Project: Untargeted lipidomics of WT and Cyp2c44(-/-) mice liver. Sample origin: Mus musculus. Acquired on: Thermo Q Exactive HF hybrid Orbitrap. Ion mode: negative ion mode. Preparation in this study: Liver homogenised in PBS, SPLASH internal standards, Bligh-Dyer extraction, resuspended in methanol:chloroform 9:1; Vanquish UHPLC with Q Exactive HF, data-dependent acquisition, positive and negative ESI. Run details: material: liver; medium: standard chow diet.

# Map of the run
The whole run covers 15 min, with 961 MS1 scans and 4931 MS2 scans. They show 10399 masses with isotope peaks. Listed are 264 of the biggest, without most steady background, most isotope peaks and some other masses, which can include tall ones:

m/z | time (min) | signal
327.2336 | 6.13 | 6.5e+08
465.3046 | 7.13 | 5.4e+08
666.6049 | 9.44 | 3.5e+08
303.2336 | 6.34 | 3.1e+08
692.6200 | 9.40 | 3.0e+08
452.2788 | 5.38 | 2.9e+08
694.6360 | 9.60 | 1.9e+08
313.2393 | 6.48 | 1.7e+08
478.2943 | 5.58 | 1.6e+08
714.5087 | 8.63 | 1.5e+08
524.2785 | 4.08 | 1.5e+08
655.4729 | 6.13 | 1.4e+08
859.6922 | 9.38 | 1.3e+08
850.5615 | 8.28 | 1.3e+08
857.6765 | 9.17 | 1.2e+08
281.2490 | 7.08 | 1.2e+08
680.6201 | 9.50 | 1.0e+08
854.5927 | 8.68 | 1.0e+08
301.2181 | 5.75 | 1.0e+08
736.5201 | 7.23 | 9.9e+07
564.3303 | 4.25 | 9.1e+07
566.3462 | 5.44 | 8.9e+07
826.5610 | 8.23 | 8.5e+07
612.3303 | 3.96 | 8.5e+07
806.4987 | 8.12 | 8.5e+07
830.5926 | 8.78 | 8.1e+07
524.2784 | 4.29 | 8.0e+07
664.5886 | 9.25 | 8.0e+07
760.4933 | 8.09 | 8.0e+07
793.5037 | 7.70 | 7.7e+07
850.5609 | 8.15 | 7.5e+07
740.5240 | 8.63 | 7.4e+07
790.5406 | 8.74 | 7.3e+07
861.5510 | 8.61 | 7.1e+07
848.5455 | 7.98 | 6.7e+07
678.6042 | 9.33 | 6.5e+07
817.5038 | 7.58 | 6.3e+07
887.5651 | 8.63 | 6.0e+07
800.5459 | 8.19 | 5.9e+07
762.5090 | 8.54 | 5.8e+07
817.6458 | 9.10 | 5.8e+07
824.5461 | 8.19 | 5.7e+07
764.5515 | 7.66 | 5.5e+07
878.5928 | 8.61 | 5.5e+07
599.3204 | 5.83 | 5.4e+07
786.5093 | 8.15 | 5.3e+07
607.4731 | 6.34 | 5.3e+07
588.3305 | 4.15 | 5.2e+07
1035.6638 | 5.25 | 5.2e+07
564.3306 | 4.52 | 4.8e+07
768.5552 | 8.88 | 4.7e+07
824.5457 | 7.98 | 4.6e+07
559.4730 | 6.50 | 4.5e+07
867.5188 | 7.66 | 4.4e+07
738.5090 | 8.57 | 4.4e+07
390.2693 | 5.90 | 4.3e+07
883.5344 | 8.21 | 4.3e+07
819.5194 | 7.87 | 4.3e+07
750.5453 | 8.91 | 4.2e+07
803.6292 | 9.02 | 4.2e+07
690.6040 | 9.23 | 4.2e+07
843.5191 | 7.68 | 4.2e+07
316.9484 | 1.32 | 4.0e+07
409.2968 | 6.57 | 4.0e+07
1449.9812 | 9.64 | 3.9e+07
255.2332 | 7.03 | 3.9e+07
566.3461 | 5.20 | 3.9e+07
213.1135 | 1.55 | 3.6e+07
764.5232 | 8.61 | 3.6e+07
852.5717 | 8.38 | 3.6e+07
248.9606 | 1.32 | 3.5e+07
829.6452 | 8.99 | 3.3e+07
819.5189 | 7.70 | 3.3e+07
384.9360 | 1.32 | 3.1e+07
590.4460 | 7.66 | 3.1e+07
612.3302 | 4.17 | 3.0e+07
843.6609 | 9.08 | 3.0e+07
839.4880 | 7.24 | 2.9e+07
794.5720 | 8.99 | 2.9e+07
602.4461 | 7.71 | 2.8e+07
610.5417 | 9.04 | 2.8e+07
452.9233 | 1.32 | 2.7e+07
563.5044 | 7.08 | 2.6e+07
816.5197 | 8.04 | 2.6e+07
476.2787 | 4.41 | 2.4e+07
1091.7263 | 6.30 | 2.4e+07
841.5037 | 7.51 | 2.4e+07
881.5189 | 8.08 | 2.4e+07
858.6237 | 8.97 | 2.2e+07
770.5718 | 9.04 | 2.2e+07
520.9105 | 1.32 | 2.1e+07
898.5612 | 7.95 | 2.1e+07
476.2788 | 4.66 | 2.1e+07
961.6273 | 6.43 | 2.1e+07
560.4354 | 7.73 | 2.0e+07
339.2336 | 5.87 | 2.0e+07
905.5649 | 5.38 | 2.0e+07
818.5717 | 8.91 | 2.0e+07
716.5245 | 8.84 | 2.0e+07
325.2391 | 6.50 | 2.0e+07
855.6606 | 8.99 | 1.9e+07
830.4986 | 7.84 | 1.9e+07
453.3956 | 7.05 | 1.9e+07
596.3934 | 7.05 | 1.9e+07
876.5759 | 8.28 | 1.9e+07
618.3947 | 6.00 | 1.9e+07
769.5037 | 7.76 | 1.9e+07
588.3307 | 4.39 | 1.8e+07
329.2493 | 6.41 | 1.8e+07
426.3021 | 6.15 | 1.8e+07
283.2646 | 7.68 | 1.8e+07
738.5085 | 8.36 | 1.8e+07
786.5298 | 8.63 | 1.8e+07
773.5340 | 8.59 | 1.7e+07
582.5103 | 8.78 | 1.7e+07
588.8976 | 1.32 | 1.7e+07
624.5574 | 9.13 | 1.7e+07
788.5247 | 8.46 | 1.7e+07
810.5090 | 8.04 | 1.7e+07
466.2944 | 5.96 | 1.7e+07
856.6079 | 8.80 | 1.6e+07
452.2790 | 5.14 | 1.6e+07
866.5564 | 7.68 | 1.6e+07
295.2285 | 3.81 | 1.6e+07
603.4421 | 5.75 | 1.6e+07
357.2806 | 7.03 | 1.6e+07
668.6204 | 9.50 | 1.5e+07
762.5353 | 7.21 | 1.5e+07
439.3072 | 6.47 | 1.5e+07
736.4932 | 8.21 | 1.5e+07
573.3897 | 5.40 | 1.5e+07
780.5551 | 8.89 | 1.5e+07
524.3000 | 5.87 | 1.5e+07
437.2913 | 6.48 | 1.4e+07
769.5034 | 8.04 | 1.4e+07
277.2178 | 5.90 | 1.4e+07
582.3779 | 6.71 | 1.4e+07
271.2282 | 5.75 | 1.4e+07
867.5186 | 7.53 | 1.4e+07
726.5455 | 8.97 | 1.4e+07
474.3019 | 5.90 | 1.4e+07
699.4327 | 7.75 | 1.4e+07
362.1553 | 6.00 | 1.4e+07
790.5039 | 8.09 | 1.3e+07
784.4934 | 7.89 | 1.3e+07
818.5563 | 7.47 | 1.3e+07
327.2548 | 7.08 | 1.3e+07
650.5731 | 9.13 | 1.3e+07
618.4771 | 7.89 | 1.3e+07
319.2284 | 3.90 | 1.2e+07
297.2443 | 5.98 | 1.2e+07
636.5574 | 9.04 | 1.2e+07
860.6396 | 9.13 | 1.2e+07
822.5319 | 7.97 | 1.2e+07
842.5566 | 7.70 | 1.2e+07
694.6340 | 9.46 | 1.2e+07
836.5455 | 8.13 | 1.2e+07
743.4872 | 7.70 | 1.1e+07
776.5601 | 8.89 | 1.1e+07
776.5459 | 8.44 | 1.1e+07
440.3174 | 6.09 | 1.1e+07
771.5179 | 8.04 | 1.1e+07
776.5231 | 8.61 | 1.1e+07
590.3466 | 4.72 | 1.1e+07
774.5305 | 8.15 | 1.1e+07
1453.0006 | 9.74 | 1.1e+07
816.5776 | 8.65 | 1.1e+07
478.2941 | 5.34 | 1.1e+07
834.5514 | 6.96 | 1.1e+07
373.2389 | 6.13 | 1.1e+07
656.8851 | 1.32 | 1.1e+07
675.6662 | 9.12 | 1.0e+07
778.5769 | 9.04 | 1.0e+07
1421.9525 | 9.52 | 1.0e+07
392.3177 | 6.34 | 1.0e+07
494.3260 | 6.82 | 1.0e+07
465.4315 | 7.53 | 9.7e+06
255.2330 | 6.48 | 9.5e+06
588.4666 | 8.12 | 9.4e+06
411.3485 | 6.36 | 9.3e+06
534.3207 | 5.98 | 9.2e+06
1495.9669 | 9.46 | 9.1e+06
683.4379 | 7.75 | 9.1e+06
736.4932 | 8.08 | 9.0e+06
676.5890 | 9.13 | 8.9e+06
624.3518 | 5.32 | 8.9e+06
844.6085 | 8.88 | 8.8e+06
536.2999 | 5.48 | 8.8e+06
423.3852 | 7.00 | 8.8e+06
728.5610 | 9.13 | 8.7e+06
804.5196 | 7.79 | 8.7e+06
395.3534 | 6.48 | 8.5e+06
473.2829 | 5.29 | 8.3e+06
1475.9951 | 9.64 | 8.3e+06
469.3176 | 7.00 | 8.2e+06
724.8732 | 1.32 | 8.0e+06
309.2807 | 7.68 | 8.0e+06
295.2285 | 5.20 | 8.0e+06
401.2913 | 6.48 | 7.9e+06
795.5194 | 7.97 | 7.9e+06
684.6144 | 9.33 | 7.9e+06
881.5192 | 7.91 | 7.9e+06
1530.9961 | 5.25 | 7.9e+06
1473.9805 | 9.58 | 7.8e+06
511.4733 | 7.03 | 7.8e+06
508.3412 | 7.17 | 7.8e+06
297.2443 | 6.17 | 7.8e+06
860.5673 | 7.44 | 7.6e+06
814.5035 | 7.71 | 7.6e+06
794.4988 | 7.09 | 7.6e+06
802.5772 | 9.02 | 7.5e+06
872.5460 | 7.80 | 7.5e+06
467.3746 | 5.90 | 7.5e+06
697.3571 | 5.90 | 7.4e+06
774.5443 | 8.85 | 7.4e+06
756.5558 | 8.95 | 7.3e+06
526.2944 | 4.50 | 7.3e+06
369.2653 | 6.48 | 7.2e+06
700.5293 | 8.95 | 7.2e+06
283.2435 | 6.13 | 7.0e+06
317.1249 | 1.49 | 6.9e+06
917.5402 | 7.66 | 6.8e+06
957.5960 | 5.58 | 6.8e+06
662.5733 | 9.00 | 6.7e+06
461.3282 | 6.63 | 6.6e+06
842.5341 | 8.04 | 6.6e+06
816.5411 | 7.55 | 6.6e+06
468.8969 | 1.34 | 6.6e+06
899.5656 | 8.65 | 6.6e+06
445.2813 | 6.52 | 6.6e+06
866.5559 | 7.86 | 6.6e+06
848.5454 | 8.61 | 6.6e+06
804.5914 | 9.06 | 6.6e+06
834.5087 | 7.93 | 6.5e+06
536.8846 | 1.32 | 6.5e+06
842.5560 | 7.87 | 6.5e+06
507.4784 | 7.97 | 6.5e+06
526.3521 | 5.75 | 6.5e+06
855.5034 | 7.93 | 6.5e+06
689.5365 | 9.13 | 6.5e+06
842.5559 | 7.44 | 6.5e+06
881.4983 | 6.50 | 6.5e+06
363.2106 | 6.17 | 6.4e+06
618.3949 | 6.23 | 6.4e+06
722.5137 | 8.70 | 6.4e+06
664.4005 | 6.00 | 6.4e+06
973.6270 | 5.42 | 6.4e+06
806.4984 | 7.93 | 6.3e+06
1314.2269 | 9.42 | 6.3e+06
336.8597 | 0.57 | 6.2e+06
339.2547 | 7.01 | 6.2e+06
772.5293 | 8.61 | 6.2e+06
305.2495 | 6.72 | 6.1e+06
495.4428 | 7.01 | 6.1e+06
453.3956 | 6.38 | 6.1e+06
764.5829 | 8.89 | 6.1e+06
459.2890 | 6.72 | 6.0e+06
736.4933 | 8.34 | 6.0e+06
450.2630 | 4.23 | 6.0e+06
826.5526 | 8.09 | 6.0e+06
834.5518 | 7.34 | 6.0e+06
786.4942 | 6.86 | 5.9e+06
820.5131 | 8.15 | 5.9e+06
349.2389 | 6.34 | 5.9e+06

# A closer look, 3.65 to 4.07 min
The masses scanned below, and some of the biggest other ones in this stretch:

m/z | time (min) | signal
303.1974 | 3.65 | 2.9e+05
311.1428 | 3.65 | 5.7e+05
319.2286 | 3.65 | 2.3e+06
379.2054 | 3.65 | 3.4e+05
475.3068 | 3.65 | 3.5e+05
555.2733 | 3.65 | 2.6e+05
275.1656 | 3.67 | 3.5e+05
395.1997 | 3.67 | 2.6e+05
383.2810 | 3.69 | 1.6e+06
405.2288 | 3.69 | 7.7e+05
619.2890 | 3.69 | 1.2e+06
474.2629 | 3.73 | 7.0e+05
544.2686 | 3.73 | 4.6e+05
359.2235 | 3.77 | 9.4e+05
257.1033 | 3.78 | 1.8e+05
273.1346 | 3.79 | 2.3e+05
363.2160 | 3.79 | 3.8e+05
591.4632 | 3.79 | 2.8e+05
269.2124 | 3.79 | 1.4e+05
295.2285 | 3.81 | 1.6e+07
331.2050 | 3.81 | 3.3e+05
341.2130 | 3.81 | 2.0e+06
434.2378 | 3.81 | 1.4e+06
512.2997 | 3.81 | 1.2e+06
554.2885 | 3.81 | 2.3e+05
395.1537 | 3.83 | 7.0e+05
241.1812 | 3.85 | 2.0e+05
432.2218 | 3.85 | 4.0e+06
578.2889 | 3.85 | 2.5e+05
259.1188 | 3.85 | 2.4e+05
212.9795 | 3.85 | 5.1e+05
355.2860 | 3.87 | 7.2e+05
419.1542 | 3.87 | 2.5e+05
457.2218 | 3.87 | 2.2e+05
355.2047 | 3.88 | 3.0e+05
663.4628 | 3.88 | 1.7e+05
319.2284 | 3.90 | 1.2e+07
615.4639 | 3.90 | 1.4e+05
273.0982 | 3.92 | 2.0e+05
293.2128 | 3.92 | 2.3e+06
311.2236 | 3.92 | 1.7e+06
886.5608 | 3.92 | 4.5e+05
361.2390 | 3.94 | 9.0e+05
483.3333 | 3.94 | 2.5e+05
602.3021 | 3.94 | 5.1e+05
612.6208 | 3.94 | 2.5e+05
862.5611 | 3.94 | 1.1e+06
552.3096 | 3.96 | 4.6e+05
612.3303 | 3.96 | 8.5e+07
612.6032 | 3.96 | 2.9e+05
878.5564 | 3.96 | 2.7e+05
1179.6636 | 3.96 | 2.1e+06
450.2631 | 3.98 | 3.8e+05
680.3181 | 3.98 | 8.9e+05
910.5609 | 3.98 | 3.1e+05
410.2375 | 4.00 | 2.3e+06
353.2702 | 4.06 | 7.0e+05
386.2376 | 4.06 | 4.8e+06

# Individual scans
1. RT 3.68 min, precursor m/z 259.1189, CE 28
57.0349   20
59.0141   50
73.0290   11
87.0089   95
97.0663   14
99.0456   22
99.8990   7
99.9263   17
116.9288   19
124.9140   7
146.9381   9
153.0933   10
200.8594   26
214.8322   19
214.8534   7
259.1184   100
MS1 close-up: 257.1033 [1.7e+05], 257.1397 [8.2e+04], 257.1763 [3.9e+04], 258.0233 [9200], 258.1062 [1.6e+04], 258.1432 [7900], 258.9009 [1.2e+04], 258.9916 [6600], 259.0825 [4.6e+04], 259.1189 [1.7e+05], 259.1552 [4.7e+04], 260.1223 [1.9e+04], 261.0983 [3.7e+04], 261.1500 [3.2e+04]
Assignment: The ion is C12H19O6-.
Assigned peaks:
57.0349 = C3H5O-
59.0141 = C2H3O2-
73.0290 = C3H5O2-
87.0089 = C3H3O3-
97.0663 = C6H9O-
99.0456 = C5H7O2-
153.0933 = C9H13O2-
259.1184 = precursor

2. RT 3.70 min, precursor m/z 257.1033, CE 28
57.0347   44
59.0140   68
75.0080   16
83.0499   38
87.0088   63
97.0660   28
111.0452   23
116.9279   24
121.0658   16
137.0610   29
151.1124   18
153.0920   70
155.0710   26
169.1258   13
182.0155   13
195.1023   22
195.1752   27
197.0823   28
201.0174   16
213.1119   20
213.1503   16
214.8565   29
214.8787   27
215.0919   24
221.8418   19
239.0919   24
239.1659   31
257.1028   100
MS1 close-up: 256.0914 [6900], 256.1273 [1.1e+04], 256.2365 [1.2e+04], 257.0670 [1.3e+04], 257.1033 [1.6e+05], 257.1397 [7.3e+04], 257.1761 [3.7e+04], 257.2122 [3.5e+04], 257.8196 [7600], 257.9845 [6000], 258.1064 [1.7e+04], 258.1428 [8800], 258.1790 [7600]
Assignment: The ion is C12H17O6-.
Assigned peaks:
57.0347 = C3H5O-
59.0140 = C2H3O2-
75.0080 = C2H3O3-
83.0499 = C5H7O-
87.0088 = C3H3O3-
97.0660 = C6H9O-
111.0452 = C6H7O2-
121.0658 = C8H9O-
137.0610 = C8H9O2-
151.1124 = C10H15O-
153.0920 = C9H13O2-
155.0710 = C8H11O3-
195.1023 = C11H15O3-
197.0823 = C10H13O4-
215.0919 = C10H15O5-
239.0919 = C12H15O5-
257.1028 = precursor

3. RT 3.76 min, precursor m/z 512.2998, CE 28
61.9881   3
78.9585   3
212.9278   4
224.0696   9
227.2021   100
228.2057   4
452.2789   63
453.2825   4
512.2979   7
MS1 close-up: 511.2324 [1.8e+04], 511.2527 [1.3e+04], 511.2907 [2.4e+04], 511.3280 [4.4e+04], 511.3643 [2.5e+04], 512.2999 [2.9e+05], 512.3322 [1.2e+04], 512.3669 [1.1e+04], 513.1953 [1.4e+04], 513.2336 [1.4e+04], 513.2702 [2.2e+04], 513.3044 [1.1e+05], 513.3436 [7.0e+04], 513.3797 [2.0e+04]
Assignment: lysophosphatidylcholine; LPC 14:0; C22H46NO7P; [M+HCOO]-.
Assigned peaks:
224.0696 = C7H15NO5P-
227.2021 = C14H27O2-
452.2789 = C21H43NO7P-
512.2979 = precursor

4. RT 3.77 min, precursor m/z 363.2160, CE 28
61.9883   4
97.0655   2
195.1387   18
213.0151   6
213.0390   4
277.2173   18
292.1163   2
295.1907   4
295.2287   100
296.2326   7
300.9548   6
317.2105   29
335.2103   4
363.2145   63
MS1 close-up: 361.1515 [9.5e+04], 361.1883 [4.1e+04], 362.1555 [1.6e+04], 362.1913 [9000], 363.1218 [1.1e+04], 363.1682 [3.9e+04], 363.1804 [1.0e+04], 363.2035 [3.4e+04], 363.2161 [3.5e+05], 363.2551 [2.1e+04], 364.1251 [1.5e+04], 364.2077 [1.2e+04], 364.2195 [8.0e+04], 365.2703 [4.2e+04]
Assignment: The ion is C19H32NaO5-. Likely class: Fatty Acyls. This ion alone may not settle the call.
Assigned peaks:
195.1387 = C12H19O2-
277.2173 = C18H29O2-
295.2287 = C18H31O3-
317.2105 = C18H30NaO3-
363.2145 = precursor

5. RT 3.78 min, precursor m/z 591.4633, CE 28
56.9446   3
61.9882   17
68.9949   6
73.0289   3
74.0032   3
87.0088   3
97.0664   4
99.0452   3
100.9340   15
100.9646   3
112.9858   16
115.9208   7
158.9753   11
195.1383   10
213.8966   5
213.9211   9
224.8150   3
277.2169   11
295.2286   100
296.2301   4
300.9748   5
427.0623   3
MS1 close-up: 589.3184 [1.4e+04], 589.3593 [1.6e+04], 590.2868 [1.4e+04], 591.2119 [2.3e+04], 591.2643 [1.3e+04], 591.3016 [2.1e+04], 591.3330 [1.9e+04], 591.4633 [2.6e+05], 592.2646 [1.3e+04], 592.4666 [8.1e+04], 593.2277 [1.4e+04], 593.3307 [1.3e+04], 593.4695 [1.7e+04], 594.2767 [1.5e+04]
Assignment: The ion is C36H63O6-. Likely class: Fatty Acyls.
Assigned peaks:
97.0664 = C6H9O-
277.2169 = C18H29O2-
295.2286 = C18H31O3-

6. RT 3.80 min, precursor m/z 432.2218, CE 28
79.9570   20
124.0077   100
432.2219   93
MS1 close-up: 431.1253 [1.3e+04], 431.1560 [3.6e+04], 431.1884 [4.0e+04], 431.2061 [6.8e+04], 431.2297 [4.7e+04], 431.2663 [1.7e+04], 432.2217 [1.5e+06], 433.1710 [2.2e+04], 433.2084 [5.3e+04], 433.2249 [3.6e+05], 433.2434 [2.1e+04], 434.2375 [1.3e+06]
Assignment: Best formula C24H35NO4S as [M-H]-; not identified further.
Assigned peaks:
124.0077 = C2H6NO3S-
432.2219 = precursor

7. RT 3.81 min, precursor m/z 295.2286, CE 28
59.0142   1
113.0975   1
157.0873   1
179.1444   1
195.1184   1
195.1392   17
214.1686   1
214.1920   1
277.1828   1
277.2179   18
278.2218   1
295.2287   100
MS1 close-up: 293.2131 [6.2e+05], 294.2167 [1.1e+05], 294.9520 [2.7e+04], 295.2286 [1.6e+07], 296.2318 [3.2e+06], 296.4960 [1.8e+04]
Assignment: Lipid FA 18:2;O (C18H32O3, [M-H]-), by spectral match. Only the carbons, unsaturation and extra oxygens of the chain are known.
Assigned peaks:
59.0142 = C2H3O2-
113.0975 = C7H13O-
179.1444 = C12H19O-
195.1392 = C12H19O2-
277.2179 = C18H29O2-
295.2287 = precursor

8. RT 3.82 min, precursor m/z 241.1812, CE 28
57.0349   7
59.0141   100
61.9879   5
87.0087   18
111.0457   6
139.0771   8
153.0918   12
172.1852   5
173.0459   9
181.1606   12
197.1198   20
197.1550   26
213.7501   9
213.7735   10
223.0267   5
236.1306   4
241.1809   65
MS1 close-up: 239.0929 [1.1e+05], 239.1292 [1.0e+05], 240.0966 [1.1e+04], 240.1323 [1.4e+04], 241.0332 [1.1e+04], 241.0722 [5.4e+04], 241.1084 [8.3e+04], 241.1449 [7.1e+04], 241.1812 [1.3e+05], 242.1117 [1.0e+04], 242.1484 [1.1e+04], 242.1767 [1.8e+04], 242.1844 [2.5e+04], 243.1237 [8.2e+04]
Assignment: The ion is C14H25O3-.
Assigned peaks:
57.0349 = C3H5O-
59.0141 = C2H3O2-
87.0087 = C3H3O3-
111.0457 = C6H7O2-
139.0771 = C8H11O2-
153.0918 = C9H13O2-
181.1606 = C12H21O-
197.1550 = C12H21O2-
241.1809 = precursor

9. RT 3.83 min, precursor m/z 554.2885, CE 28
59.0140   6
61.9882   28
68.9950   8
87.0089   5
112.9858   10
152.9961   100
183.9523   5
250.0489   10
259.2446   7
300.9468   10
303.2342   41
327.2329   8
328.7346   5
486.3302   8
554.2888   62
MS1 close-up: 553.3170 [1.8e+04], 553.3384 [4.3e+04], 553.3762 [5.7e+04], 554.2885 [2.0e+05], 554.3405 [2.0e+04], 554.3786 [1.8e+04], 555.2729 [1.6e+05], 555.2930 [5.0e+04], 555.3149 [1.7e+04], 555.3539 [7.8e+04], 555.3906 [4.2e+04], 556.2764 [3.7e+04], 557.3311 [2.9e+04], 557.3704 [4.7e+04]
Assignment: Low-mass fragments fit 87.0089 C3H3O3-, 59.0140 C2H3O2-. Formula: undetermined. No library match.

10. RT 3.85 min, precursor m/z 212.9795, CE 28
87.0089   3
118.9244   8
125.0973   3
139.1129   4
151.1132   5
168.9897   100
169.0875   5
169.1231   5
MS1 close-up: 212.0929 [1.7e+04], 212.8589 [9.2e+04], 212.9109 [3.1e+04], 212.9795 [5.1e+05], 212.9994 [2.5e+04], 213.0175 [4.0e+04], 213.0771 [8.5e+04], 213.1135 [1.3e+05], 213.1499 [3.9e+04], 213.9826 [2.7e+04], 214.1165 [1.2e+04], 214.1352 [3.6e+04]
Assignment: Likely PFBA, O=C(O)C(F)(F)C(F)(F)C(F)(F)F or a close isomer (C4HF7O2, [M-H]-).
Structure candidates for C4HF7O2 [M-H]-, most likely first:
49% PFBA, O=C(O)C(F)(F)C(F)(F)C(F)(F)F
51% something else
Assigned peaks:
168.9897 = C3F7-

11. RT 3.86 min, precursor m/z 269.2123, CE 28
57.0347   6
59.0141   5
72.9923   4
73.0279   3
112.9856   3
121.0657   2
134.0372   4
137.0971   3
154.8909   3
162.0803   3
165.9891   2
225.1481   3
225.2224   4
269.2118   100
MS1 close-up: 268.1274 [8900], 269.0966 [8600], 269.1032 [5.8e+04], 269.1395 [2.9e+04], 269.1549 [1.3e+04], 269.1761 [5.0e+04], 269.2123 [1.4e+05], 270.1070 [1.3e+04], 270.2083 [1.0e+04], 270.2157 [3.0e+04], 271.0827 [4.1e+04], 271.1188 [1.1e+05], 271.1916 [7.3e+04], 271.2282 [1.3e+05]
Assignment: Best ion formula, uncertain: C16H29O3-. The spectrum may be mixed.
Assigned peaks:
57.0347 = C3H5O-
59.0141 = C2H3O2-
72.9923 = C2HO3-
121.0657 = C8H9O-
137.0971 = C9H13O-
225.2224 = C15H29O-
269.2118 = precursor

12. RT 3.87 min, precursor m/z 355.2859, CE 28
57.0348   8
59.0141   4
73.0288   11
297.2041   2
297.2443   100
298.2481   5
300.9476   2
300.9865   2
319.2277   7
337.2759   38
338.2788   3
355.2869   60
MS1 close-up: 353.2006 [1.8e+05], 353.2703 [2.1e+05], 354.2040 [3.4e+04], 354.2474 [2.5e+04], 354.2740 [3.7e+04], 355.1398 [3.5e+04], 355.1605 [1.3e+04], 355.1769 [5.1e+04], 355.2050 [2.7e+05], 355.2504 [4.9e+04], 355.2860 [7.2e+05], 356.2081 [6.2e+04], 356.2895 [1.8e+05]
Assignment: The ion is C21H39O4-.
Assigned peaks:
57.0348 = C3H5O-
73.0288 = C3H5O2-
297.2443 = C18H33O3-
337.2759 = C21H37O3-
355.2869 = precursor

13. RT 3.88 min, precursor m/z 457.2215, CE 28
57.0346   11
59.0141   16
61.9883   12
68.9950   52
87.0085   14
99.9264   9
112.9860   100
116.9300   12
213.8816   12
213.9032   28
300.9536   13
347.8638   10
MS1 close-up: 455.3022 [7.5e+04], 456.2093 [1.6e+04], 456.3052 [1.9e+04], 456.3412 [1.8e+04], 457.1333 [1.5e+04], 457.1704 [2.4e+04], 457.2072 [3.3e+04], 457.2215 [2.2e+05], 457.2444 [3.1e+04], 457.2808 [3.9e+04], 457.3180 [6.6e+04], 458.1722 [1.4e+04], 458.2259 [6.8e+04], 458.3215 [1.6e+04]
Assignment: Best ion formula, uncertain: C24H32F3O5-.
Assigned peaks:
57.0346 = C3H5O-
59.0141 = C2H3O2-
68.9950 = CF3-
87.0085 = C3H3O3-
112.9860 = C2F3O2-

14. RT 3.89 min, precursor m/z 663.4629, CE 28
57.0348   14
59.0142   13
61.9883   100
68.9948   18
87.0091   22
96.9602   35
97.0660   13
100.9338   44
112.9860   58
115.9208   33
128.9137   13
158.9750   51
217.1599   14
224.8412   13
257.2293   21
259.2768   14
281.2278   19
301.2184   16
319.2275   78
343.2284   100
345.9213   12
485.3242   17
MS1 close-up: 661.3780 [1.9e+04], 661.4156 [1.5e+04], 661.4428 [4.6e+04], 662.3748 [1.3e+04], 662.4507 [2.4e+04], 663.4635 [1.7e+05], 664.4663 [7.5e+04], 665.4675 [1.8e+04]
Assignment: Best ion formula, uncertain: C42H63O6-. This ion alone may not settle the call. Much of the strong signal is not assigned to this ion.

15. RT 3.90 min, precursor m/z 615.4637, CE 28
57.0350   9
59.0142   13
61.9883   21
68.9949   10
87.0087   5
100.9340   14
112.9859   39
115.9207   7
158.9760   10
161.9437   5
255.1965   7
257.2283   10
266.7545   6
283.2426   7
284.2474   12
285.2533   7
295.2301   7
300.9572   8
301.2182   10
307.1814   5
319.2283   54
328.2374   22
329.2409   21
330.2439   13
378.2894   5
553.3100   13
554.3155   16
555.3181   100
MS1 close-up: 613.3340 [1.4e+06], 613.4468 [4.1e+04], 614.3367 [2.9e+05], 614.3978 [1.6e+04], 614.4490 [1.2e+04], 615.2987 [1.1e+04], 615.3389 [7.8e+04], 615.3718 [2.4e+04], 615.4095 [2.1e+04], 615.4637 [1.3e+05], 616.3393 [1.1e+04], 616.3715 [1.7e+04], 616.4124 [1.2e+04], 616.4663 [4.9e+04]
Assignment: Best ion formula, uncertain: C38H63O6-. Much of the strong signal is not assigned to this ion. The spectrum may be mixed.

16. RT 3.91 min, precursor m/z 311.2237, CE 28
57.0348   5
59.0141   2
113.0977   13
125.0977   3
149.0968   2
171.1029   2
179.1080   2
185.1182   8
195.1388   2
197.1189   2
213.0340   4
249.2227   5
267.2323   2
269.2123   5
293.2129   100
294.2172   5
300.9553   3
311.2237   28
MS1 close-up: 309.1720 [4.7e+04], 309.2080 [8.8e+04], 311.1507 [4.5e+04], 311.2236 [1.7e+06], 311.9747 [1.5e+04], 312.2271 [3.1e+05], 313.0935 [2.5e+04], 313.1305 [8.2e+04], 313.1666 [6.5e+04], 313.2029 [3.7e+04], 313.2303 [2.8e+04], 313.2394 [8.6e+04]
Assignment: C18H31O4-; most likely C18H32O4 as [M-H]-. No structure assigned.
Assigned peaks:
57.0348 = C3H5O-
113.0977 = C7H13O-
185.1182 = C10H17O3-
249.2227 = C17H29O-
269.2123 = C16H29O3-
293.2129 = C18H29O3-
311.2237 = precursor

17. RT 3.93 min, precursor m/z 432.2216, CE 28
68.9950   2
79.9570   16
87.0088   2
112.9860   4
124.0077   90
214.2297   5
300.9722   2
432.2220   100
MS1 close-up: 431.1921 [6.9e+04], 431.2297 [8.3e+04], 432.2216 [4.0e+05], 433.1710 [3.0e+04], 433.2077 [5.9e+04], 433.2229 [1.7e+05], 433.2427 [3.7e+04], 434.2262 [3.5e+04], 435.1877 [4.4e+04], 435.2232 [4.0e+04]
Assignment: Candidate ion formulas, none certain: C24H34NO4S-, score 0.90. The first would be C24H35NO4S as [M-H]-. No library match.

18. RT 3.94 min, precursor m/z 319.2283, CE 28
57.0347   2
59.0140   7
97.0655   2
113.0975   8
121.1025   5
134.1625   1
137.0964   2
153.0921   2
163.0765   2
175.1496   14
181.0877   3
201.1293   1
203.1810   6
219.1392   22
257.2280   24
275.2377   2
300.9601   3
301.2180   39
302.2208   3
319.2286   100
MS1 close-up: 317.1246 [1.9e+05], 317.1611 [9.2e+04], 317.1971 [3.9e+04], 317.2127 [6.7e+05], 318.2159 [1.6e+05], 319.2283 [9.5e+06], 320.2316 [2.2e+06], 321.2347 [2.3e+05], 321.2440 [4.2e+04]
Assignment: The ion is C20H31O3-. Likely class: Fatty Acyls.
Assigned peaks:
59.0140 = C2H3O2-
113.0975 = C7H13O-
121.1025 = C9H13-
153.0921 = C9H13O2-
163.0765 = C10H11O2-
175.1496 = C13H19-
181.0877 = C10H13O3-
203.1810 = C15H23-
219.1392 = C14H19O2-
257.2280 = C19H29-
275.2377 = C19H31O-
301.2180 = C20H29O2-
319.2286 = precursor

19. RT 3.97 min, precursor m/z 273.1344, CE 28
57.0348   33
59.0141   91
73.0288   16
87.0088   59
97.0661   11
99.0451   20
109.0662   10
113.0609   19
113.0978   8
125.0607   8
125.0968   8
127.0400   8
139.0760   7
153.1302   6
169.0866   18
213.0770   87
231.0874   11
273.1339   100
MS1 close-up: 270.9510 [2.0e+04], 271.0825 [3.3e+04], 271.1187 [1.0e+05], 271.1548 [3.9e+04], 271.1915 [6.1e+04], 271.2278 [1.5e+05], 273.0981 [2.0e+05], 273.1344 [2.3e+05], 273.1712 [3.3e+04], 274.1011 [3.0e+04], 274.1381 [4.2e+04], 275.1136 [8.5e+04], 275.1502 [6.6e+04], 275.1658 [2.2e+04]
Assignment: The ion is C13H21O6-.
Assigned peaks:
57.0348 = C3H5O-
59.0141 = C2H3O2-
73.0288 = C3H5O2-
87.0088 = C3H3O3-
97.0661 = C6H9O-
99.0451 = C5H7O2-
109.0662 = C7H9O-
113.0609 = C6H9O2-
113.0978 = C7H13O-
125.0607 = C7H9O2-
125.0968 = C8H13O-
127.0400 = C6H7O3-
139.0760 = C8H11O2-
169.0866 = C9H13O3-
213.0770 = C10H13O5-
231.0874 = C10H15O6-
273.1339 = precursor

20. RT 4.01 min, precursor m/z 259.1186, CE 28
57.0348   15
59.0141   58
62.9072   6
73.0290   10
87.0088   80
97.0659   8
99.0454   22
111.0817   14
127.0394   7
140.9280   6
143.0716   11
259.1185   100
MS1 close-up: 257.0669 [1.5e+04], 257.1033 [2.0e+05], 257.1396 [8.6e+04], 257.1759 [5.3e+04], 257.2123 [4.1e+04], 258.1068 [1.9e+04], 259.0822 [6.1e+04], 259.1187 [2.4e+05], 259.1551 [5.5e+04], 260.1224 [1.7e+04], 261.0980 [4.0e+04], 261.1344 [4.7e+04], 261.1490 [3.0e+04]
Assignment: The ion is C12H19O6-.
Assigned peaks:
57.0348 = C3H5O-
59.0141 = C2H3O2-
73.0290 = C3H5O2-
87.0088 = C3H3O3-
97.0659 = C6H9O-
99.0454 = C5H7O2-
111.0817 = C7H11O-
127.0394 = C6H7O3-
143.0716 = C7H11O3-
259.1185 = precursor

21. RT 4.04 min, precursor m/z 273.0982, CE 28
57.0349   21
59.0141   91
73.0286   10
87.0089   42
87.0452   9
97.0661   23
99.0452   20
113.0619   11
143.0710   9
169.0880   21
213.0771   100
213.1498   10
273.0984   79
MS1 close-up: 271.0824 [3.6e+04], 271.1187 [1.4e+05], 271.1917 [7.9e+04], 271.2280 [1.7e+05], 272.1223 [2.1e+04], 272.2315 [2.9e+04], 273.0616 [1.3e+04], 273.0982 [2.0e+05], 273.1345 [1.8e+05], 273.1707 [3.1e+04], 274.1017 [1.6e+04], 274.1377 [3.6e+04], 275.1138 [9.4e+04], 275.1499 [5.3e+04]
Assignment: The ion is C12H17O7-.
Assigned peaks:
57.0349 = C3H5O-
59.0141 = C2H3O2-
73.0286 = C3H5O2-
87.0089 = C3H3O3-
87.0452 = C4H7O2-
97.0661 = C6H9O-
99.0452 = C5H7O2-
113.0619 = C6H9O2-
143.0710 = C7H11O3-
169.0880 = C9H13O3-
213.0771 = C10H13O5-
273.0984 = precursor

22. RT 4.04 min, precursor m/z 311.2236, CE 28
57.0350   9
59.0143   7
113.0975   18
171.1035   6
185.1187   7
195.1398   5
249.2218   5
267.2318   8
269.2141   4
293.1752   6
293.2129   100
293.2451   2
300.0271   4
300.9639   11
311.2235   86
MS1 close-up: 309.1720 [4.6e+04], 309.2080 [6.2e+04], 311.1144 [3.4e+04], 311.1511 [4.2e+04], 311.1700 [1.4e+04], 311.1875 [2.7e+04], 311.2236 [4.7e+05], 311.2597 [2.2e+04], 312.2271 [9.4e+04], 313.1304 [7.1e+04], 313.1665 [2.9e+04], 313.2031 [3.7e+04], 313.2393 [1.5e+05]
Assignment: C18H31O4-; most likely C18H32O4 as [M-H]-. No structure assigned. Likely class: Fatty Acyls.
Assigned peaks:
57.0350 = C3H5O-
59.0143 = C2H3O2-
113.0975 = C7H13O-
171.1035 = C9H15O3-
185.1187 = C10H17O3-
195.1398 = C12H19O2-
249.2218 = C17H29O-
293.2129 = C18H29O3-
311.2235 = precursor

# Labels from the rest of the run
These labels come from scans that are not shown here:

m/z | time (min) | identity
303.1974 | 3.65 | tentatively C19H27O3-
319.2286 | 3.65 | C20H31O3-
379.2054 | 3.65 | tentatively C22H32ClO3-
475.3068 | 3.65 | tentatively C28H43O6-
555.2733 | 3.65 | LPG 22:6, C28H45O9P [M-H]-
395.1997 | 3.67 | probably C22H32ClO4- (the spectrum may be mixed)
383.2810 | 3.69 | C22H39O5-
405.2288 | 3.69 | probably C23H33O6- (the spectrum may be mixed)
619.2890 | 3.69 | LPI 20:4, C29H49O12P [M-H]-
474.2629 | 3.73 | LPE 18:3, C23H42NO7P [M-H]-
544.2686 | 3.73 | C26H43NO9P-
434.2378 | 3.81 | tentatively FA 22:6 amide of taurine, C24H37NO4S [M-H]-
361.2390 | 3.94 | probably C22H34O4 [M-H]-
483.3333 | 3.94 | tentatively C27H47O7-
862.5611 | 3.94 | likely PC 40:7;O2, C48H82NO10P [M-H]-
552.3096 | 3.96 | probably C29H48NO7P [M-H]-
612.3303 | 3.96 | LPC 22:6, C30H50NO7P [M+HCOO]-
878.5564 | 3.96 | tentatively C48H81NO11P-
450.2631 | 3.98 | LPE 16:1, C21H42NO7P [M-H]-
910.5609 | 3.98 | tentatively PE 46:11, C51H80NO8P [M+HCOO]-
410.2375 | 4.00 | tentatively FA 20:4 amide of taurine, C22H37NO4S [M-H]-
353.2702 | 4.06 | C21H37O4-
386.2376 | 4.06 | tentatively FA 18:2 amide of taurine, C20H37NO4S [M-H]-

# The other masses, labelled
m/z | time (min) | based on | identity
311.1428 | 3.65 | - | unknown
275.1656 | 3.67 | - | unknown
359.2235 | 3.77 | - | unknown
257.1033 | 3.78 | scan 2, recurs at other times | C12H17O6- (perhaps background, or a peak's tail)
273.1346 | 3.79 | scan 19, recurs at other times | C13H21O6- (perhaps background, or a peak's tail)
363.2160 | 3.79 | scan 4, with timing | probably [M-H+HCOONa]- of the molecule that gives 295.2285 (putatively FA 18:2;O)
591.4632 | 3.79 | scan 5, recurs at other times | C36H63O6- (perhaps background, or a peak's tail)
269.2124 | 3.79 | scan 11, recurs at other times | tentatively C16H29O3- (the spectrum may be mixed) (perhaps background, or a peak's tail)
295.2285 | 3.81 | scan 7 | putatively FA 18:2;O, C18H32O3 [M-H]-
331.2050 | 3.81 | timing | probably [M+Cl]- of the molecule that gives 295.2285 (putatively FA 18:2;O)
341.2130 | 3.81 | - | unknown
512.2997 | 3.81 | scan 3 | LPC 14:0, C22H46NO7P [M+HCOO]-
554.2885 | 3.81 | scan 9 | unknown
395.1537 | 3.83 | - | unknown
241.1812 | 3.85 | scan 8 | C14H25O3-
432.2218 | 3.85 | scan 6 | probably C24H35NO4S [M-H]-
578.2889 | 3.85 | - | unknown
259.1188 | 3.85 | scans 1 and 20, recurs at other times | C12H19O6- (perhaps background, or a peak's tail)
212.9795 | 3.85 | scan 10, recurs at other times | likely PFBA or an isomer, C4HF7O2 [M-H]-, usually a lab contaminant (perhaps background, or a peak's tail)
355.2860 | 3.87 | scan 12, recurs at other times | C21H39O4- (perhaps background, or a peak's tail)
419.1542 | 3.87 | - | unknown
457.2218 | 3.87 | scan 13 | tentatively C24H32F3O5-
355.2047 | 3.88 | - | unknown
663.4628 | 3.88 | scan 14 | tentatively C42H63O6- (the spectrum may be mixed)
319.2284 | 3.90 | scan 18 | C20H31O3-
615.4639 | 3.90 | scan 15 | tentatively C38H63O6- (the spectrum may be mixed)
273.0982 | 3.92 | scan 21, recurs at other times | C12H17O7- (perhaps background, or a peak's tail)
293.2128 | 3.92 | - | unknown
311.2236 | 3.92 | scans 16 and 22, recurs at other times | probably C18H32O4 [M-H]- (perhaps background, or a peak's tail)
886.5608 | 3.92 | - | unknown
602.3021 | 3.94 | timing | probably [M+Cl]- of the molecule that gives 612.3303 (LPC 22:6)
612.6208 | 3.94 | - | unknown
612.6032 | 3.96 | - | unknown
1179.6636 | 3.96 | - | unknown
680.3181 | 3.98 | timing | probably [M+HCOO+HCOONa]- of the molecule that gives 612.3303 (LPC 22:6)

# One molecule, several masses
- At 3.81 min, 3 masses probably come from one molecule, putatively FA 18:2;O (C18H32O3): 295.2285 [M-H]-, 331.2050 [M+Cl]- and 363.2160 [M-H+HCOONa]-.
- At 3.96 min, 3 masses probably come from one molecule, LPC 22:6 (C30H50NO7P): 612.3303 [M+HCOO]-, 602.3021 [M+Cl]- and 680.3181 [M+HCOO+HCOONa]-.